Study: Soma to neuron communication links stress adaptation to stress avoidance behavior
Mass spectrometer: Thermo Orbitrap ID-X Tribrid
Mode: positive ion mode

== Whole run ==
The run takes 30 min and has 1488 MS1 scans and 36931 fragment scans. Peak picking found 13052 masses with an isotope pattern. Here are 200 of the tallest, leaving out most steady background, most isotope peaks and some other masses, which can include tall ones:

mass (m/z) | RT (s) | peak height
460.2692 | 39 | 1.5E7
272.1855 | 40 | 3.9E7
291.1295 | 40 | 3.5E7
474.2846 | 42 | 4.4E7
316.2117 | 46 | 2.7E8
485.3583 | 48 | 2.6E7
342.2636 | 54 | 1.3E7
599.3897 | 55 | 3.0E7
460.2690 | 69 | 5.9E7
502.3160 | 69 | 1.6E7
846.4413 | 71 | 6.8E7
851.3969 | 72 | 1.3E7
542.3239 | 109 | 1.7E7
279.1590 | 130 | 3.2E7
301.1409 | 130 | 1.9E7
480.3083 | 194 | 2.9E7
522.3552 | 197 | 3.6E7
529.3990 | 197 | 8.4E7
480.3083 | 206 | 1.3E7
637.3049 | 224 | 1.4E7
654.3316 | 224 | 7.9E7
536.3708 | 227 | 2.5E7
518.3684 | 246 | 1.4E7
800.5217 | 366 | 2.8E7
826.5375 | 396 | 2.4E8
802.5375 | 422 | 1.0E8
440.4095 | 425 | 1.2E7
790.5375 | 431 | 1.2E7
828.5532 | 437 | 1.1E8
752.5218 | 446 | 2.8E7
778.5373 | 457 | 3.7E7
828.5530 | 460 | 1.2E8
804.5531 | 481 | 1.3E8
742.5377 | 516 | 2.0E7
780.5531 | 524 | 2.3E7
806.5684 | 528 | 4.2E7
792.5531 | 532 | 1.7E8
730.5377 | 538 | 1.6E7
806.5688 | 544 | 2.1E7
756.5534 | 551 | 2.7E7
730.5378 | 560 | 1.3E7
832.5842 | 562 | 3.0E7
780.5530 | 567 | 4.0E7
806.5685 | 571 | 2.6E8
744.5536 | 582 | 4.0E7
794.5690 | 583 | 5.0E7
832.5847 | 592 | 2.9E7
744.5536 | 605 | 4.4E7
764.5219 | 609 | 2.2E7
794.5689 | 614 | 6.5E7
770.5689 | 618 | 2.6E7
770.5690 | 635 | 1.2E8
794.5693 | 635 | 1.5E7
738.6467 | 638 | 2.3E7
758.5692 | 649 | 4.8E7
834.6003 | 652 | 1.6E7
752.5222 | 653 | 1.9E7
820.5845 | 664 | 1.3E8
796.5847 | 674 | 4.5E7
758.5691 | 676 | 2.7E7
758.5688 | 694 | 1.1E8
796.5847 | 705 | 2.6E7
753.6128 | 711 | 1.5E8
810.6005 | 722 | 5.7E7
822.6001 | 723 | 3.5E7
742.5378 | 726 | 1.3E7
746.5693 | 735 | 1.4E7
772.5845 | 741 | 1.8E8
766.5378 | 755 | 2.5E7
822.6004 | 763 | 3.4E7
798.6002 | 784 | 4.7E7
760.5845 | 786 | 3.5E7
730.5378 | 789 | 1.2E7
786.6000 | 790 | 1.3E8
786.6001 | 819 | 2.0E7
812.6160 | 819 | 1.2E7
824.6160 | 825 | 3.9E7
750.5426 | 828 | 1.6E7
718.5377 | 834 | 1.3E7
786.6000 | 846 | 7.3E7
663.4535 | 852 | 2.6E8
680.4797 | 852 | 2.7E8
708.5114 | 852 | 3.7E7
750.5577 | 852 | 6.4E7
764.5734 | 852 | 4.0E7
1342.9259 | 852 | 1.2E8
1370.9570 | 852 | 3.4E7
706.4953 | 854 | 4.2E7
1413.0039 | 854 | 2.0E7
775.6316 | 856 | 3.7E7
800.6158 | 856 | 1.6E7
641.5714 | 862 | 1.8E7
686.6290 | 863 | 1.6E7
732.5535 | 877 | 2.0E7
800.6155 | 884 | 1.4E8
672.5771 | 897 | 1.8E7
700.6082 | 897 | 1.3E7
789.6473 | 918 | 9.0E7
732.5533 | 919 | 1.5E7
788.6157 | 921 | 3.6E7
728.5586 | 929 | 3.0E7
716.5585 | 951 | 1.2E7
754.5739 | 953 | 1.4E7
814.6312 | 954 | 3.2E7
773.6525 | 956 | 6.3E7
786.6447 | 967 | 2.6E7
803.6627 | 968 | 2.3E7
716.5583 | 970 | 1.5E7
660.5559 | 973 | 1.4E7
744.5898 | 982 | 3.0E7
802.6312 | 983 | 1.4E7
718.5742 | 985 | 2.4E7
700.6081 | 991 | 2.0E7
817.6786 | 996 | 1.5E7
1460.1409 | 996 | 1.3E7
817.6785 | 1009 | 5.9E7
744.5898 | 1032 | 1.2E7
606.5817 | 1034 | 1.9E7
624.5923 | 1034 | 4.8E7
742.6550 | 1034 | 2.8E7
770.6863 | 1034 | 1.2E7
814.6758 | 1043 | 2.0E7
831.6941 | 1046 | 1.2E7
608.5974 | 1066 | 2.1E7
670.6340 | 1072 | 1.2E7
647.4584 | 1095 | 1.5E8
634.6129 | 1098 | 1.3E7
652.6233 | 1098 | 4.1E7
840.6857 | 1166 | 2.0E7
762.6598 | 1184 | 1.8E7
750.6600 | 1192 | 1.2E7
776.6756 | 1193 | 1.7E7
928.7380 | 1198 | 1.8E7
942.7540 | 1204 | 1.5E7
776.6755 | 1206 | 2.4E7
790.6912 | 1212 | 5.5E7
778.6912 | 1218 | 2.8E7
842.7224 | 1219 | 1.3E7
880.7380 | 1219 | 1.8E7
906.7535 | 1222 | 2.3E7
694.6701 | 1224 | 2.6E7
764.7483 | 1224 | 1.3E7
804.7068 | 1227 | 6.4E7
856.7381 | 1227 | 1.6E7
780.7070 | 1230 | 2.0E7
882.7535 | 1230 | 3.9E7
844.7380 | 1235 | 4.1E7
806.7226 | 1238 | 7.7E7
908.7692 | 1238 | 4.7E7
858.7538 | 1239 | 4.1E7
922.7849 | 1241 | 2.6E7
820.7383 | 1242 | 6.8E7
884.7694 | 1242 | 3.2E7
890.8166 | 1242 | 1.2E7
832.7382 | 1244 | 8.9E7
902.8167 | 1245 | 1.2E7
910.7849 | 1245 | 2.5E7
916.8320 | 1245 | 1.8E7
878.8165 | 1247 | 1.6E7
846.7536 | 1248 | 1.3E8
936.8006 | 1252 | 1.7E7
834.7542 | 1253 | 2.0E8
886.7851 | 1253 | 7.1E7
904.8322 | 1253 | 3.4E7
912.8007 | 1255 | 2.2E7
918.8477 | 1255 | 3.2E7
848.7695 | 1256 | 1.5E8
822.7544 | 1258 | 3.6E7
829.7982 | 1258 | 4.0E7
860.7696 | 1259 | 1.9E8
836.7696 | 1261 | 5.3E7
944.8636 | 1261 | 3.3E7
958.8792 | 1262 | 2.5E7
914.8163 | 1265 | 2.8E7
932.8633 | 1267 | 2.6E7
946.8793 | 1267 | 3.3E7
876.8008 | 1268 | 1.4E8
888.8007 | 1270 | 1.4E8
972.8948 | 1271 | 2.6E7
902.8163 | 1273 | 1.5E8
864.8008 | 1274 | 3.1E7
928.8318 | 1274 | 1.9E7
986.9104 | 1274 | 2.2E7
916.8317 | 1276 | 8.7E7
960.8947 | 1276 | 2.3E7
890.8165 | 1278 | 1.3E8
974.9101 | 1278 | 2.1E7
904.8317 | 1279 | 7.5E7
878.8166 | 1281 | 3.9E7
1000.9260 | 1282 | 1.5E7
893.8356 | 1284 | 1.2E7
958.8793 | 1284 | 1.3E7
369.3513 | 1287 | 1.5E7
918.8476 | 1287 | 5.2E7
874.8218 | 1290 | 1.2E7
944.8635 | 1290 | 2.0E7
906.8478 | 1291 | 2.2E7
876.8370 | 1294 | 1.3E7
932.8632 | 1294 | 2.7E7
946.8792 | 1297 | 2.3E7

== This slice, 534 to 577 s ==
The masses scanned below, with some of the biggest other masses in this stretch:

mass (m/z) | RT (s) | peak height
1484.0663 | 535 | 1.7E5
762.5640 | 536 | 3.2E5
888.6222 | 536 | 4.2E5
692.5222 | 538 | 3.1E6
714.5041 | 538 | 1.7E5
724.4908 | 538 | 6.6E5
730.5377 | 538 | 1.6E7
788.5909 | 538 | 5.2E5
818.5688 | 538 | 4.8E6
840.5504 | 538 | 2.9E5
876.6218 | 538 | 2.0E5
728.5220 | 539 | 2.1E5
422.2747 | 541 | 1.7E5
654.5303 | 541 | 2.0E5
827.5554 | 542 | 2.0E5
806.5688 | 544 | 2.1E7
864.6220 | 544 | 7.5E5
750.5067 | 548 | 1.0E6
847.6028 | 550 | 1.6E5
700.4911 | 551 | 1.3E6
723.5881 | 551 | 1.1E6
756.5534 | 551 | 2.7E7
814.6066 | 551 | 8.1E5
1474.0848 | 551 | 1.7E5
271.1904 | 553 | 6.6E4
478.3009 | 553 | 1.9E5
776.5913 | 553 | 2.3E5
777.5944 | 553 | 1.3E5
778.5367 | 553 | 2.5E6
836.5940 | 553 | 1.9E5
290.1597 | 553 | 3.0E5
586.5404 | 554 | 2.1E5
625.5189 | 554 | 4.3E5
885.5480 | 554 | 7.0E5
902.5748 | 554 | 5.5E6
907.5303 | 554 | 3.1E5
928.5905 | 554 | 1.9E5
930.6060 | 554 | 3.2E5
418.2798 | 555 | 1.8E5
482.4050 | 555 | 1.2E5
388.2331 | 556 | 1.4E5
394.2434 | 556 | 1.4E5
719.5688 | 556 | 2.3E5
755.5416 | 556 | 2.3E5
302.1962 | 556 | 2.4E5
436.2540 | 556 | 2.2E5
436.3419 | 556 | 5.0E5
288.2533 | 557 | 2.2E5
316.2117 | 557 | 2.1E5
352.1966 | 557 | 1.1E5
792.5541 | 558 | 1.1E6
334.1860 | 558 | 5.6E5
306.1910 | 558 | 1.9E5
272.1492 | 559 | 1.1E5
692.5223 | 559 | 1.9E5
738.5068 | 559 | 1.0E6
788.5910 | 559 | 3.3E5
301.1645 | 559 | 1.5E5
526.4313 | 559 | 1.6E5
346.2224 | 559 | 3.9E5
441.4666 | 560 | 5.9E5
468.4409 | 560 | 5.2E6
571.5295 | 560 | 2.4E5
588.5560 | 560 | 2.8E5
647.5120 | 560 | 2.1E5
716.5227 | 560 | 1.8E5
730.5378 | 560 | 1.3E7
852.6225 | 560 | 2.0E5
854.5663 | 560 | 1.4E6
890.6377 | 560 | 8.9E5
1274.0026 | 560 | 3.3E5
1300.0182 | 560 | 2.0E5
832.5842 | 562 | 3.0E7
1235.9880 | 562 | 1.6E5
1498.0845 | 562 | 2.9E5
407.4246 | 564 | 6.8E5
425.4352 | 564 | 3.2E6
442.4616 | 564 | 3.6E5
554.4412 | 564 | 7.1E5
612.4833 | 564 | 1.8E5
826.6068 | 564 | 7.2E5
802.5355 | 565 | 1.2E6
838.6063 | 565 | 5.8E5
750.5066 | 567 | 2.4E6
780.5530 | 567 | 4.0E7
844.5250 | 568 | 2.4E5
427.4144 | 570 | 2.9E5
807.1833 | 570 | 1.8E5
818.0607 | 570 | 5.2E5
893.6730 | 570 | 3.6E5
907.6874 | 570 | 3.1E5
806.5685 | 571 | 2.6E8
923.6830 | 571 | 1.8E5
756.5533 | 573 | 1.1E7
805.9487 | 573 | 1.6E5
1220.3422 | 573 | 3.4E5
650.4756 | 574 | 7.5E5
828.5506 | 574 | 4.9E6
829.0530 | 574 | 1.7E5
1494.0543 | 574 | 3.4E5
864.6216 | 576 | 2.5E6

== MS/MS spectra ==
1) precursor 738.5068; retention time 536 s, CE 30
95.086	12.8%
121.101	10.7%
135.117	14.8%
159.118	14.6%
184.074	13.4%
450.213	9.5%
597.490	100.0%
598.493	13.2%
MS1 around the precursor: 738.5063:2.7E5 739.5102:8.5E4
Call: The ion is C41H73NO8P+.

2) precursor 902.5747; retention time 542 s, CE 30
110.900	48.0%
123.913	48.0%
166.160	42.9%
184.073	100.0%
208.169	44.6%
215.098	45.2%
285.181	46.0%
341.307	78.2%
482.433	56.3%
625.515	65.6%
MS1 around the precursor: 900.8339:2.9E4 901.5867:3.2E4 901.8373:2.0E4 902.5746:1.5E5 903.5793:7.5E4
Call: Ion formula probably C47H85NO13P+. A better scan would help confirm this.
Annotated peaks: m/z 184.073 C5H15NO4P+ | m/z 208.169 C13H22NO+ | m/z 341.307 C24H39N+• | m/z 625.515 C34H74O7P+

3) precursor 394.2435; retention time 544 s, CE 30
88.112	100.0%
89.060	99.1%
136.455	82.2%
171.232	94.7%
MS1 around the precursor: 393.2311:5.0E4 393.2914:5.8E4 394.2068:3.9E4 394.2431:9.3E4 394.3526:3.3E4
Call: Ion formula probably C18H36NO8+. This ion alone may not settle the call. The spectrum may be mixed.
Annotated peaks: m/z 88.112 C5H14N+ | m/z 89.060 C4H9O2+

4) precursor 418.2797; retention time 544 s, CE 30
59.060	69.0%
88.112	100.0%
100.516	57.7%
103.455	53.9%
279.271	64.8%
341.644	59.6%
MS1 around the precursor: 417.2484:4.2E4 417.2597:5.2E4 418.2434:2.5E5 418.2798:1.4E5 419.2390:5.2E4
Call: Ion formula probably C21H40NO7+. A better scan would help confirm this. Some main peaks are unassigned, so the spectrum may be mixed. The spectrum may be mixed.

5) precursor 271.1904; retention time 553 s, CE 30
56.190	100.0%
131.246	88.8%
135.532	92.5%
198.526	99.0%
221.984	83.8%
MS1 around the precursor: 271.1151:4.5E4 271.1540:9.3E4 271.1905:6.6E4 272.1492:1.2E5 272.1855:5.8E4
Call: Ion formula probably C15H27O4+. This ion alone may not settle the call. Some main peaks are unassigned, so the spectrum may be mixed. The spectrum may be mixed.

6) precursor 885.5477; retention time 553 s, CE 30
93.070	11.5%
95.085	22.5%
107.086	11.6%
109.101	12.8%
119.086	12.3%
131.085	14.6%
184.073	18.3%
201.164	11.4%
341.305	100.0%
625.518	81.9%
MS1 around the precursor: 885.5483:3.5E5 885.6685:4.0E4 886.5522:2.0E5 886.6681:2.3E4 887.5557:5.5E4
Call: Elutes with scan 2, and the two masses fit one molecule, C47H81O13P, as [M+NH4]+ there and [M+H]+ here. So this ion is probably C47H82O13P+.
Annotated peaks: m/z 93.070 C7H9+ | m/z 95.085 C7H11+ | m/z 107.086 C8H11+ | m/z 109.101 C8H13+ | m/z 119.086 C9H11+ | m/z 131.085 C10H11+ | m/z 201.164 C15H21+ | m/z 341.305 C21H41O3+ | m/z 625.518 C41H69O4+

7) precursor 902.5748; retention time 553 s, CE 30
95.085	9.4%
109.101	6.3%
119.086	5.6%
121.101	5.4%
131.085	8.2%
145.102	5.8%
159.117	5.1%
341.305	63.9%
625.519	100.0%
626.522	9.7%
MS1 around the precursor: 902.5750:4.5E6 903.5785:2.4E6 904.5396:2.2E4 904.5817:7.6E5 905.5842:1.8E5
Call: Comes out with scan 6, and together they fit one molecule, C47H81O13P, as [M+H]+ there and [M+NH4]+ here. phosphatidylinositol; PI 38:5; C47H81O13P; [M+NH4]+.
Annotated peaks: m/z 95.085 C7H11+ | m/z 109.101 C8H13+ | m/z 119.086 C9H11+ | m/z 121.101 C9H13+ | m/z 131.085 C10H11+ | m/z 145.102 C11H13+ | m/z 159.117 C12H15+ | m/z 341.305 C21H41O3+ | m/z 625.519 C41H69O4+

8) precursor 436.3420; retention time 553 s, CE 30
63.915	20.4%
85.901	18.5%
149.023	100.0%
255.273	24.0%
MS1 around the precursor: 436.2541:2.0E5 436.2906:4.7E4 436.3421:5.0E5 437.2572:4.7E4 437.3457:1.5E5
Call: The ion is C26H46NO4+. Class: Benzene and substituted derivatives.
Annotated peaks: m/z 149.023 C8H5O3+

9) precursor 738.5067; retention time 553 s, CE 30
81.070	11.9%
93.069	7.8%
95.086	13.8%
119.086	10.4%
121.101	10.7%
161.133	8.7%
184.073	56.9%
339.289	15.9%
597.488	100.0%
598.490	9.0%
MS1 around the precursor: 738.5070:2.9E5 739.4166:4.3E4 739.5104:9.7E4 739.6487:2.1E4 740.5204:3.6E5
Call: The ion is C41H73NO8P+.
Annotated peaks: m/z 81.070 C6H9+ | m/z 93.069 C7H9+ | m/z 95.086 C7H11+ | m/z 119.086 C9H11+ | m/z 121.101 C9H13+ | m/z 184.073 C5H15NO4P+ | m/z 339.289 C21H39O3+ | m/z 597.488 C39H65O4+

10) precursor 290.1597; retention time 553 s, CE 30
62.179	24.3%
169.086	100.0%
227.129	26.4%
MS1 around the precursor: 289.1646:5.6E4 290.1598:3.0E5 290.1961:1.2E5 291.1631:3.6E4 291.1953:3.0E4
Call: The ion is C13H24NO6+. A better scan would help confirm this.
Annotated peaks: m/z 169.086 C9H13O3+

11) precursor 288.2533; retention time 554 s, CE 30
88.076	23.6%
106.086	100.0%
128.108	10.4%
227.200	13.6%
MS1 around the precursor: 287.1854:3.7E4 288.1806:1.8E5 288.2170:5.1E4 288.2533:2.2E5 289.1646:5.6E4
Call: Lauryl diethanolamide, CCCCCCCCCCCC(=O)N(CCO)CCO or a close isomer (C16H33NO3, [M+H]+). Class: Fatty Acyls.
Candidates for C16H33NO3 [M+H]+, with the chance of each: Lauryl diethanolamide, CCCCCCCCCCCC(=O)N(CCO)CCO: 16% | other: 84%
Annotated peaks: m/z 88.076 C4H10NO+ | m/z 106.086 C4H12NO2+ | m/z 227.200 C14H27O2+ loss of C2H7NO

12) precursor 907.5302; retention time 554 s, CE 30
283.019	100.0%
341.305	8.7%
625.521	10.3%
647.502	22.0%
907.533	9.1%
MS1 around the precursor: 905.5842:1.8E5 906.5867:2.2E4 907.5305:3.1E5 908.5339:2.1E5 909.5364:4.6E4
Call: Comes out with scan 7, and the two masses fit one molecule, C47H81O13P, as [M+NH4]+ there and [M+Na]+ here. The ion is then C47H81NaO13P+.
Annotated peaks: m/z 283.019 C6H13NaO9P+ | m/z 341.305 C21H41O3+ | m/z 647.502 C43H67O4+ | m/z 907.533 C47H81NaO13P+ (precursor)

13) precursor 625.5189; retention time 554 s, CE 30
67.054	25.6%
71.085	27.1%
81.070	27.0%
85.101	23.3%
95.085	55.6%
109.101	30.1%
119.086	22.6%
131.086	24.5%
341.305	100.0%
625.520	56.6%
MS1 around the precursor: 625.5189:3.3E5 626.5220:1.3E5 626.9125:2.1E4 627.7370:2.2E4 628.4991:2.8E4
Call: Appears at about the same time as scan 7, which has this ion among its fragments, so it may be a piece broken off in the ion source. From this scan alone: Ion formula probably C41H69O4+.
Annotated peaks: m/z 67.054 C5H7+ | m/z 71.085 C5H11+ | m/z 81.070 C6H9+ | m/z 85.101 C6H13+ | m/z 95.085 C7H11+ | m/z 109.101 C8H13+ | m/z 119.086 C9H11+ | m/z 131.086 C10H11+ | m/z 341.305 C21H41O3+ | m/z 625.520 C41H69O4+ (precursor)

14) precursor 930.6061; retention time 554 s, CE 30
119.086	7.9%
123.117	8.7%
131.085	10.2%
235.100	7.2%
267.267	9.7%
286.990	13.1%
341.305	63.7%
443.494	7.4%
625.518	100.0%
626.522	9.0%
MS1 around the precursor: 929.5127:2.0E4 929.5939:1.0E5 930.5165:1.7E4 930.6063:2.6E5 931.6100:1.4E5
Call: Tentatively the lipid PI 40:5 (C49H85O13P, [M+NH4]+).
Annotated peaks: m/z 119.086 C9H11+ | m/z 123.117 C9H15+ | m/z 131.085 C10H11+ | m/z 267.267 C18H35O+ | m/z 286.990 C9H5NO10+• | m/z 341.305 C21H41O3+ | m/z 625.518 C41H69O4+

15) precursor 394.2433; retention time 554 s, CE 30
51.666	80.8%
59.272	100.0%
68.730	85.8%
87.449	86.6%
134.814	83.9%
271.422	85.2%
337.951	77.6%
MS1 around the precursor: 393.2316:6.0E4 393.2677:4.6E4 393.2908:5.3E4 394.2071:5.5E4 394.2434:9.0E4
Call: Ion formula probably C18H36NO8+. This ion alone may not settle the call. Some main peaks are unassigned, so the spectrum may be mixed. The spectrum may be mixed.

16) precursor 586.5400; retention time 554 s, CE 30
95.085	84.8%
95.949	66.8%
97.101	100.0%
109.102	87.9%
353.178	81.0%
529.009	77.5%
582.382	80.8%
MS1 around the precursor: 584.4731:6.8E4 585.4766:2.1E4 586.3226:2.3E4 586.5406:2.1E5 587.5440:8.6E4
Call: Ion formula probably C35H72NO5+.

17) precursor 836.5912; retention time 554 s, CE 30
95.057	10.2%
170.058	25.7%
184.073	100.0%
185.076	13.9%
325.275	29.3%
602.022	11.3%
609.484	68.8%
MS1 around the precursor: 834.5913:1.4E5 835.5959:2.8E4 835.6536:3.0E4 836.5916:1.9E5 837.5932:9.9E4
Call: Tentatively the lipid PC 36:2;O3 (C44H84NO11P, [M+H]+). The selected precursor is its M+2 isotope peak.

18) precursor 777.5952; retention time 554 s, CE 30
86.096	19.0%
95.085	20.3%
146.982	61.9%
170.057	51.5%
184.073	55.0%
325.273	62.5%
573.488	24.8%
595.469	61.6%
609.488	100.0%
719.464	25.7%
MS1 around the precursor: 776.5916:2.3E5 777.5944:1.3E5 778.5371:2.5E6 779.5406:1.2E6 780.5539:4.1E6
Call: By mass alone: 95.085 C7H11+, 86.096 C5H12N+.

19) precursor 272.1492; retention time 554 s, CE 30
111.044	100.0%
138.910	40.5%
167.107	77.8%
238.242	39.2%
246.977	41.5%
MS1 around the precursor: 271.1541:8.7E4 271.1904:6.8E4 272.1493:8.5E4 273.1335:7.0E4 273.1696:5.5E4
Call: C13H22NO5+; most likely C13H18O5 as [M+NH4]+. No structure assigned. A better scan would help confirm this.
Annotated peaks: m/z 111.044 C6H7O2+ | m/z 167.107 C10H15O2+

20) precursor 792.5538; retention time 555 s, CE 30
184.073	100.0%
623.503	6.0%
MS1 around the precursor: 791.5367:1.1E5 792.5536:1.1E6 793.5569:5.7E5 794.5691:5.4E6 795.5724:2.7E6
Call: The ion is C45H79NO8P+. Class: Glycerophospholipids.
Annotated peaks: m/z 184.073 C5H15NO4P+ | m/z 623.503 C41H67O4+

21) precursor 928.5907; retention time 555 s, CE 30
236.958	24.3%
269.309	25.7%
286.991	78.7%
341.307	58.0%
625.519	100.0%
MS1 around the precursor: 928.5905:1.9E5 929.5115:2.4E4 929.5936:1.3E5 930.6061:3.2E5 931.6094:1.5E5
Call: Ion formula probably C49H87NO13P+.
Candidates for C49H86NO13P [M+H]+, with the chance of each: CCC=CCC=CCC=CCC=CCC=CCCCC(=O)OC(COC(=O)CCCCCCCCCCCCCCCCC)COP(=O)(O)OCCNCC1(O)OCC(O)C(O)C1O: 21% | other: 79%
Annotated peaks: m/z 341.307 C24H39N+• | m/z 625.519 C41H69O4+

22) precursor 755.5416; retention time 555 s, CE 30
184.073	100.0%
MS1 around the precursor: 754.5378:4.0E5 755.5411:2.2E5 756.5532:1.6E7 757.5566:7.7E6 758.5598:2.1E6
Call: Tentatively CCCCCC=CCC=CCC=CCC=CCCCC(=O)OCC(COP(=O)(O)OCCN(C)C)OC(=O)CCCCCCCCCCCCCC or a related isomer (C42H76NO8P, [M+H]+). The selected precursor is its M+1 isotope peak.

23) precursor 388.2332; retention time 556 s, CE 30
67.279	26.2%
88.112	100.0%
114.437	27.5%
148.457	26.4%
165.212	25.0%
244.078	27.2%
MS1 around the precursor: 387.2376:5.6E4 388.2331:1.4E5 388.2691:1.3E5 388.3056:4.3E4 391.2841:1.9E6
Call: Ion formula probably C19H34NO7+. This ion alone may not settle the call. Some main peaks are unassigned, so the spectrum may be mixed. The spectrum may be mixed.

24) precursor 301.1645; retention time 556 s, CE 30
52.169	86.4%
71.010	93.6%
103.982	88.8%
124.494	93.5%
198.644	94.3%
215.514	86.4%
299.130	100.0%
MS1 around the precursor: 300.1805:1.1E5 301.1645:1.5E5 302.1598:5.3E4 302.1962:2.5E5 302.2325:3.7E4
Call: The ion is C15H25O6+. This ion alone may not settle the call. Some main peaks are unassigned, so the spectrum may be mixed.

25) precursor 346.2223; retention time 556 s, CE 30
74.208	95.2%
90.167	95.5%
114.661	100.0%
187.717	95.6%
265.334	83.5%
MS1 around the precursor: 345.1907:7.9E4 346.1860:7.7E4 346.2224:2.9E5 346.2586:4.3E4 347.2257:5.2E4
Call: Ion formula probably C17H32NO6+. A better scan would help confirm this. Some main peaks are unassigned, so the spectrum may be mixed.

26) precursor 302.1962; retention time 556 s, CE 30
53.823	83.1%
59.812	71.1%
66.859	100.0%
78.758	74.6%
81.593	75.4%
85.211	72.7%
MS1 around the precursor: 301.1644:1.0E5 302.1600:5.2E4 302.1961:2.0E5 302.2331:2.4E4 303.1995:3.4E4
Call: Ion formula probably C15H28NO5+. A better scan would help confirm this. Some main peaks are unassigned, so the spectrum may be mixed.

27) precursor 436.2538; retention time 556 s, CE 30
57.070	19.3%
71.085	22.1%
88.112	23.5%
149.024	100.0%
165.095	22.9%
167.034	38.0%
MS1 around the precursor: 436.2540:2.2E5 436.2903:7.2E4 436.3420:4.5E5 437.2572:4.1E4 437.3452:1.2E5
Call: By mass alone: 88.112 C5H14N+, 71.085 C5H11+, 57.070 C4H9+. The spectrum may be mixed.

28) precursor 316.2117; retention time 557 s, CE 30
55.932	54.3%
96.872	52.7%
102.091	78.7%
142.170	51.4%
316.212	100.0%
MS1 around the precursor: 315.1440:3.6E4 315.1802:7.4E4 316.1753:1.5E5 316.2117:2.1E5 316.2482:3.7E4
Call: Ion formula probably C16H30NO5+.

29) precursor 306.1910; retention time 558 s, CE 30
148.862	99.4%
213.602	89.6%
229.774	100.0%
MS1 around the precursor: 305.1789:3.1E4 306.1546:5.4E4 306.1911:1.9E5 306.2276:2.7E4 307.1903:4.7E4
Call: Ion formula probably C14H28NO6+. A better scan would help confirm this. Some main peaks are unassigned, so the spectrum may be mixed.

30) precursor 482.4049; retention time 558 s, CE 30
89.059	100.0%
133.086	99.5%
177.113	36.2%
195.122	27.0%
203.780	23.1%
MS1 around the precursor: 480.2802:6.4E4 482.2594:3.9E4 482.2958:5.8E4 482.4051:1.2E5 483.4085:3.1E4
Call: C25H56NO7+; most likely C25H52O7 as [M+NH4]+. No structure assigned. Class: Organooxygen compounds. A better scan would help confirm this.
Candidates for C25H52O7 [M+NH4]+, with the chance of each: CCCCCCCCCCCCCOCCOCCOCCOCCOCCOCCO: 34% | other: 66%
Annotated peaks: m/z 195.122 C8H19O5+

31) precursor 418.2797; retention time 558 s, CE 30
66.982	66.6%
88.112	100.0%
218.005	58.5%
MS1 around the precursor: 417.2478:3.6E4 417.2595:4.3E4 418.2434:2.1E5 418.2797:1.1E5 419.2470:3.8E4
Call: Ion formula probably C21H40NO7+. A better scan would help confirm this. Some main peaks are unassigned, so the spectrum may be mixed. The spectrum may be mixed.

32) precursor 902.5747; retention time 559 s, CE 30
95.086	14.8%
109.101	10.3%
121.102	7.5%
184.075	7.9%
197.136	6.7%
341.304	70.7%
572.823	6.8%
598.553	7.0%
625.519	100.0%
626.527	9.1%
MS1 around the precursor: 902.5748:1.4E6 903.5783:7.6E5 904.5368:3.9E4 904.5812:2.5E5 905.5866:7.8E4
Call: Appears at about the same time as scan 6, and together they fit one molecule, C47H81O13P, as [M+H]+ there and [M+NH4]+ here. Level 3: PI 38:5 | C47H81O13P | [M+NH4]+.
Annotated peaks: m/z 95.086 C7H11+ | m/z 109.101 C8H13+ | m/z 121.102 C9H13+ | m/z 341.304 C21H41O3+ | m/z 598.553 C40H72NO2+ | m/z 625.519 C41H69O4+

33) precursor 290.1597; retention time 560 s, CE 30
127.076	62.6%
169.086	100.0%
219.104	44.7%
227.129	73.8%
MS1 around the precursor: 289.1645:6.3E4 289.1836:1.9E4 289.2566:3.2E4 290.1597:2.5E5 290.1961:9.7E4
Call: The ion is C13H24NO6+.
Annotated peaks: m/z 127.076 C7H11O2+ | m/z 169.086 C9H13O3+

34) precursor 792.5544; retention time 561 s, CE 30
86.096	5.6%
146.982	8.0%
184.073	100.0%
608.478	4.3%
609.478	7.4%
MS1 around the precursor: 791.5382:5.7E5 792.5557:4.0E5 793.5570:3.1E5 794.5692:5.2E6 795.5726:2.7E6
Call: Ion formula probably C45H79NO8P+.
Annotated peaks: m/z 86.096 C5H12N+ | m/z 184.073 C5H15NO4P+ | m/z 608.478 C36H67NO4P+

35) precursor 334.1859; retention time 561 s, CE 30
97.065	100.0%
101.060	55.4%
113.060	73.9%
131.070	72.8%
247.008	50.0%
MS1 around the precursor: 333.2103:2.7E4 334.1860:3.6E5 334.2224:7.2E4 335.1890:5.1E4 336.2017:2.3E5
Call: The ion is C15H28NO7+.
Annotated peaks: m/z 97.065 C6H9O+ | m/z 101.060 C5H9O2+ | m/z 113.060 C6H9O2+ | m/z 131.070 C6H11O3+

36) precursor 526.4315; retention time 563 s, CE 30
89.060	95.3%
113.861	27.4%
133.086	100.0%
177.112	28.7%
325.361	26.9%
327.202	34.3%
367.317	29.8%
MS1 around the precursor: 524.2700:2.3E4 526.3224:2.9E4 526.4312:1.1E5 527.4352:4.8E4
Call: C27H60NO8+; most likely C27H56O8 as [M+NH4]+. No structure assigned. Class: Organooxygen compounds.
Candidates for C27H56O8 [M+NH4]+, with the chance of each: CCCCCCCCCCCCCOCCOCCOCCOCCOCCOCCOCCO: 19% | CCCCCCCCCCCC(C)OCCOCCOCCOCCOCCOCCOCCO (in silico): 10% | other: 71%
Annotated peaks: m/z 327.202 C14H31O8+

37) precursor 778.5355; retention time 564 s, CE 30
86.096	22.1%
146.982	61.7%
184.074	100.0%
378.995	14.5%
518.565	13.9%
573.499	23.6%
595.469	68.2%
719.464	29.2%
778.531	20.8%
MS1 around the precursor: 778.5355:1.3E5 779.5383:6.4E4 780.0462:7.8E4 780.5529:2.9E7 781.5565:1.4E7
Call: The ion is C42H78NNaO8P+. Class: Glycerophospholipids.
Annotated peaks: m/z 86.096 C5H12N+ | m/z 146.982 C2H5NaO4P+ | m/z 518.565 C36H72N+ | m/z 778.531 C42H78NNaO8P+ (precursor)

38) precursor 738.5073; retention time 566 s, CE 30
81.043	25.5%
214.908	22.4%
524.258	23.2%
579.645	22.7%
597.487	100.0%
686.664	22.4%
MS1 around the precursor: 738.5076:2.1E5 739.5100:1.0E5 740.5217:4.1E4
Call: [M+H]+ of PE 36:5, C41H72NO8P (rule-based lipid annotation).
Annotated peaks: m/z 597.487 C39H65O4+

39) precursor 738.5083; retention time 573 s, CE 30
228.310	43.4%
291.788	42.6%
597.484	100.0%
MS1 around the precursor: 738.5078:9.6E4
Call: The ion is C41H73NO8P+. A better scan would help confirm this.

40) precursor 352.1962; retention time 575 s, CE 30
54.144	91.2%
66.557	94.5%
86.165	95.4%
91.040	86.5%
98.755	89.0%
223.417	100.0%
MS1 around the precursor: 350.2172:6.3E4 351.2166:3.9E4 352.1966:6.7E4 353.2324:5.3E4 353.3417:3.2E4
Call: Ion formula probably C15H30NO8+. This ion alone may not settle the call. Some main peaks are unassigned, so the spectrum may be mixed.

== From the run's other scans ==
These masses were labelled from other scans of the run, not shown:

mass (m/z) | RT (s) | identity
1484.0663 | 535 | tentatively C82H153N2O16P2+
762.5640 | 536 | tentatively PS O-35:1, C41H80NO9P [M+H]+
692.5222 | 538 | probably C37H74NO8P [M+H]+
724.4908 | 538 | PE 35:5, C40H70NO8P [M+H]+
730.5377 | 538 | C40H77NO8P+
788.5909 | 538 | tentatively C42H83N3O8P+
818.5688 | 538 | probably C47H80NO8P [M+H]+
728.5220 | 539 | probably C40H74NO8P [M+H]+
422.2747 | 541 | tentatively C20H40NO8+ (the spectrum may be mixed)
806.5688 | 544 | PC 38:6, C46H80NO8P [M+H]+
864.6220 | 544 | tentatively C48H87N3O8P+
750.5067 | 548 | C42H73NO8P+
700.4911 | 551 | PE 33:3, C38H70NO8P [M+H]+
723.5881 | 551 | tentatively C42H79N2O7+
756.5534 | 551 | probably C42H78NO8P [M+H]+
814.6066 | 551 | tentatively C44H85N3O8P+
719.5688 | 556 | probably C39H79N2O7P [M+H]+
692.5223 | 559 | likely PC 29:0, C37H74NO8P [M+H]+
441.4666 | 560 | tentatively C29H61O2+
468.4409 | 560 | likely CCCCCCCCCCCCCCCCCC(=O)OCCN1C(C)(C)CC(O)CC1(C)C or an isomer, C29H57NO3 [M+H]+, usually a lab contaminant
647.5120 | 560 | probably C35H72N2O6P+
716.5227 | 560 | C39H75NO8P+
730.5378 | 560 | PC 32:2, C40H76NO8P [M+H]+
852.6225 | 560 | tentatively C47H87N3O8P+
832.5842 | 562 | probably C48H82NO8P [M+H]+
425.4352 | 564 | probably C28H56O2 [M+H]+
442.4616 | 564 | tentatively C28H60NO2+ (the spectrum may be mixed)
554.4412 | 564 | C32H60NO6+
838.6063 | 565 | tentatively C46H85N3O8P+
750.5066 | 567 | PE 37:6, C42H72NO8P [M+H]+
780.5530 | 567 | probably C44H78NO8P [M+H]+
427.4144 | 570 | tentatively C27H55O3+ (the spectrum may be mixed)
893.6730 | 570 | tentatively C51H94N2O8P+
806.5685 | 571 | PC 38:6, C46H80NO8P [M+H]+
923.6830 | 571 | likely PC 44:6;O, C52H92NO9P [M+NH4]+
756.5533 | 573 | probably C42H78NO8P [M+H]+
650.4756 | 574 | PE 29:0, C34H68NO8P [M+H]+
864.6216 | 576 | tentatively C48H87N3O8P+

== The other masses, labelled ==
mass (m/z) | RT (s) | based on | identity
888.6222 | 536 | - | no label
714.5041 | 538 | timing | probably [M+Na]+ of the molecule that gives 692.5222 (C37H74NO8P)
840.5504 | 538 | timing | probably [M+Na]+ of the molecule that gives 818.5688 (C47H80NO8P)
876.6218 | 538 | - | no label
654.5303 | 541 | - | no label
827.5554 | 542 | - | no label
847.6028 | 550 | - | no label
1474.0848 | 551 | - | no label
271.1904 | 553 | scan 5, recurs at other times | tentatively C15H27O4+ (the spectrum may be mixed) (perhaps background, or a peak's tail)
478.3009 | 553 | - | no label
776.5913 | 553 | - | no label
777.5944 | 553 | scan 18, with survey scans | probably an isotope peak of 776.5913
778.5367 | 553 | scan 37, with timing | probably [M+Na]+ of the molecule that gives 756.5534 (C42H78NO8P)
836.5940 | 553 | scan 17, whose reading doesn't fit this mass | no label
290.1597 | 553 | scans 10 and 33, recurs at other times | probably C13H24NO6+ (perhaps background, or a peak's tail)
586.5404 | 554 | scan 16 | tentatively C35H72NO5+
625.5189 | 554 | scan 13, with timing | C41H69O4+, probably an in-source fragment of the molecule that gives 930.6060 (tentatively PI 40:5)
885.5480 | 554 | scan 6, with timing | probably [M+H]+ of the molecule that gives 902.5748 (PI 38:5)
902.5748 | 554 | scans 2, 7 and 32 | PI 38:5, C47H81O13P [M+NH4]+
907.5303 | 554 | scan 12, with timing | probably [M+Na]+ of the molecule that gives 902.5748 (PI 38:5)
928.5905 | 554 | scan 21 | tentatively C49H87NO13P+
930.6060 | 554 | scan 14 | tentatively PI 40:5, C49H85O13P [M+NH4]+
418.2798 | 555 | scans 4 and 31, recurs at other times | tentatively C21H40NO7+ (the spectrum may be mixed) (perhaps background, or a peak's tail)
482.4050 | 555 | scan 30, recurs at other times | probably C25H52O7 [M+NH4]+ (perhaps background, or a peak's tail)
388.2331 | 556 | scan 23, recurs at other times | tentatively C19H34NO7+ (the spectrum may be mixed) (perhaps background, or a peak's tail)
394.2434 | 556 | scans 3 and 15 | tentatively C18H36NO8+ (the spectrum may be mixed)
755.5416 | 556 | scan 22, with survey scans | probably an isotope peak of 754.5381
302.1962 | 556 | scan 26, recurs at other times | tentatively C15H28NO5+ (the spectrum may be mixed) (perhaps background, or a peak's tail)
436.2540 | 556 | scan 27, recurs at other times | no label (perhaps background, or a peak's tail)
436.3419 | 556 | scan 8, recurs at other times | C26H46NO4+ (perhaps background, or a peak's tail)
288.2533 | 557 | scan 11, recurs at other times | Lauryl diethanolamide or an isomer, C16H33NO3 [M+H]+, usually a lab contaminant (perhaps background, or a peak's tail)
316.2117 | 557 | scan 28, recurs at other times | tentatively C16H30NO5+ (perhaps background, or a peak's tail)
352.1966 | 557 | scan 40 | tentatively C15H30NO8+ (the spectrum may be mixed)
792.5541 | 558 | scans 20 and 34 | C45H79NO8P+
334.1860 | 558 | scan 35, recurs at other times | C15H28NO7+ (perhaps background, or a peak's tail)
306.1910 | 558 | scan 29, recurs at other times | tentatively C14H28NO6+ (the spectrum may be mixed) (perhaps background, or a peak's tail)
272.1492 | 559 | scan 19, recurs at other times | probably C13H18O5 [M+NH4]+ (perhaps background, or a peak's tail)
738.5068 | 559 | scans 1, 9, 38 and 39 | PE 36:5, C41H72NO8P [M+H]+
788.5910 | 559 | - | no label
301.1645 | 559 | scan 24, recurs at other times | probably C15H25O6+ (the spectrum may be mixed) (perhaps background, or a peak's tail)
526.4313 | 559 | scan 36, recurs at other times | probably C27H56O8 [M+NH4]+ (perhaps background, or a peak's tail)
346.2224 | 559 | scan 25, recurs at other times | tentatively C17H32NO6+ (the spectrum may be mixed) (perhaps background, or a peak's tail)
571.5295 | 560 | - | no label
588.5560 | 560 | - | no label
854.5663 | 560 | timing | probably [M+Na]+ of the molecule that gives 832.5842 (C48H82NO8P)
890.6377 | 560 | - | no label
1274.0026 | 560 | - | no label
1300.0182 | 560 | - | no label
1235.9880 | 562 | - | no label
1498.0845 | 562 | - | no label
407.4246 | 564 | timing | probably [M+H-H2O]+ of the molecule that gives 425.4352 (C28H56O2)
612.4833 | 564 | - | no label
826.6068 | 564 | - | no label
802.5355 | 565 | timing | probably [M+Na]+ of the molecule that gives 780.5530 (C44H78NO8P)
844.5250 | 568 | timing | probably [M+K]+ of the molecule that gives 806.5685 (PC 38:6)
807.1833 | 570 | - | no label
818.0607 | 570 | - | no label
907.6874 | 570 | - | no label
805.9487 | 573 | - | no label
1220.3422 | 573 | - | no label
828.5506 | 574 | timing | probably [M+Na]+ of the molecule that gives 806.5685 (PC 38:6)
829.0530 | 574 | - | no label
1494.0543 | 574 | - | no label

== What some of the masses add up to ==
- At 538 s, 2 masses probably come from one molecule, C47H80NO8P: 818.5688 [M+H]+ and 840.5504 [M+Na]+.
- At 538 s, 2 masses probably come from one molecule, C37H74NO8P: 692.5222 [M+H]+ and 714.5041 [M+Na]+.
- At 551 s, 2 masses probably come from one molecule, C42H78NO8P: 756.5534 [M+H]+ and 778.5367 [M+Na]+.
- At 554 s, 3 masses probably come from one molecule, PI 38:5 (C47H81O13P): 902.5748 [M+NH4]+, 885.5480 [M+H]+ and 907.5303 [M+Na]+.
- At 554 s, 2 masses probably come from one molecule, tentatively PI 40:5 (C49H85O13P): 930.6060 [M+NH4]+ and 625.5189 fragment.
- At 562 s, 2 masses probably come from one molecule, C48H82NO8P: 832.5842 [M+H]+ and 854.5663 [M+Na]+.
- At 564 s, 2 masses probably come from one molecule, C28H56O2: 425.4352 [M+H]+ and 407.4246 [M+H-H2O]+.
- At 567 s, 2 masses probably come from one molecule, C44H78NO8P: 780.5530 [M+H]+ and 802.5355 [M+Na]+.
- At 571 s, 3 masses probably come from one molecule, PC 38:6 (C46H80NO8P): 806.5685 [M+H]+, 828.5506 [M+Na]+ and 844.5250 [M+K]+.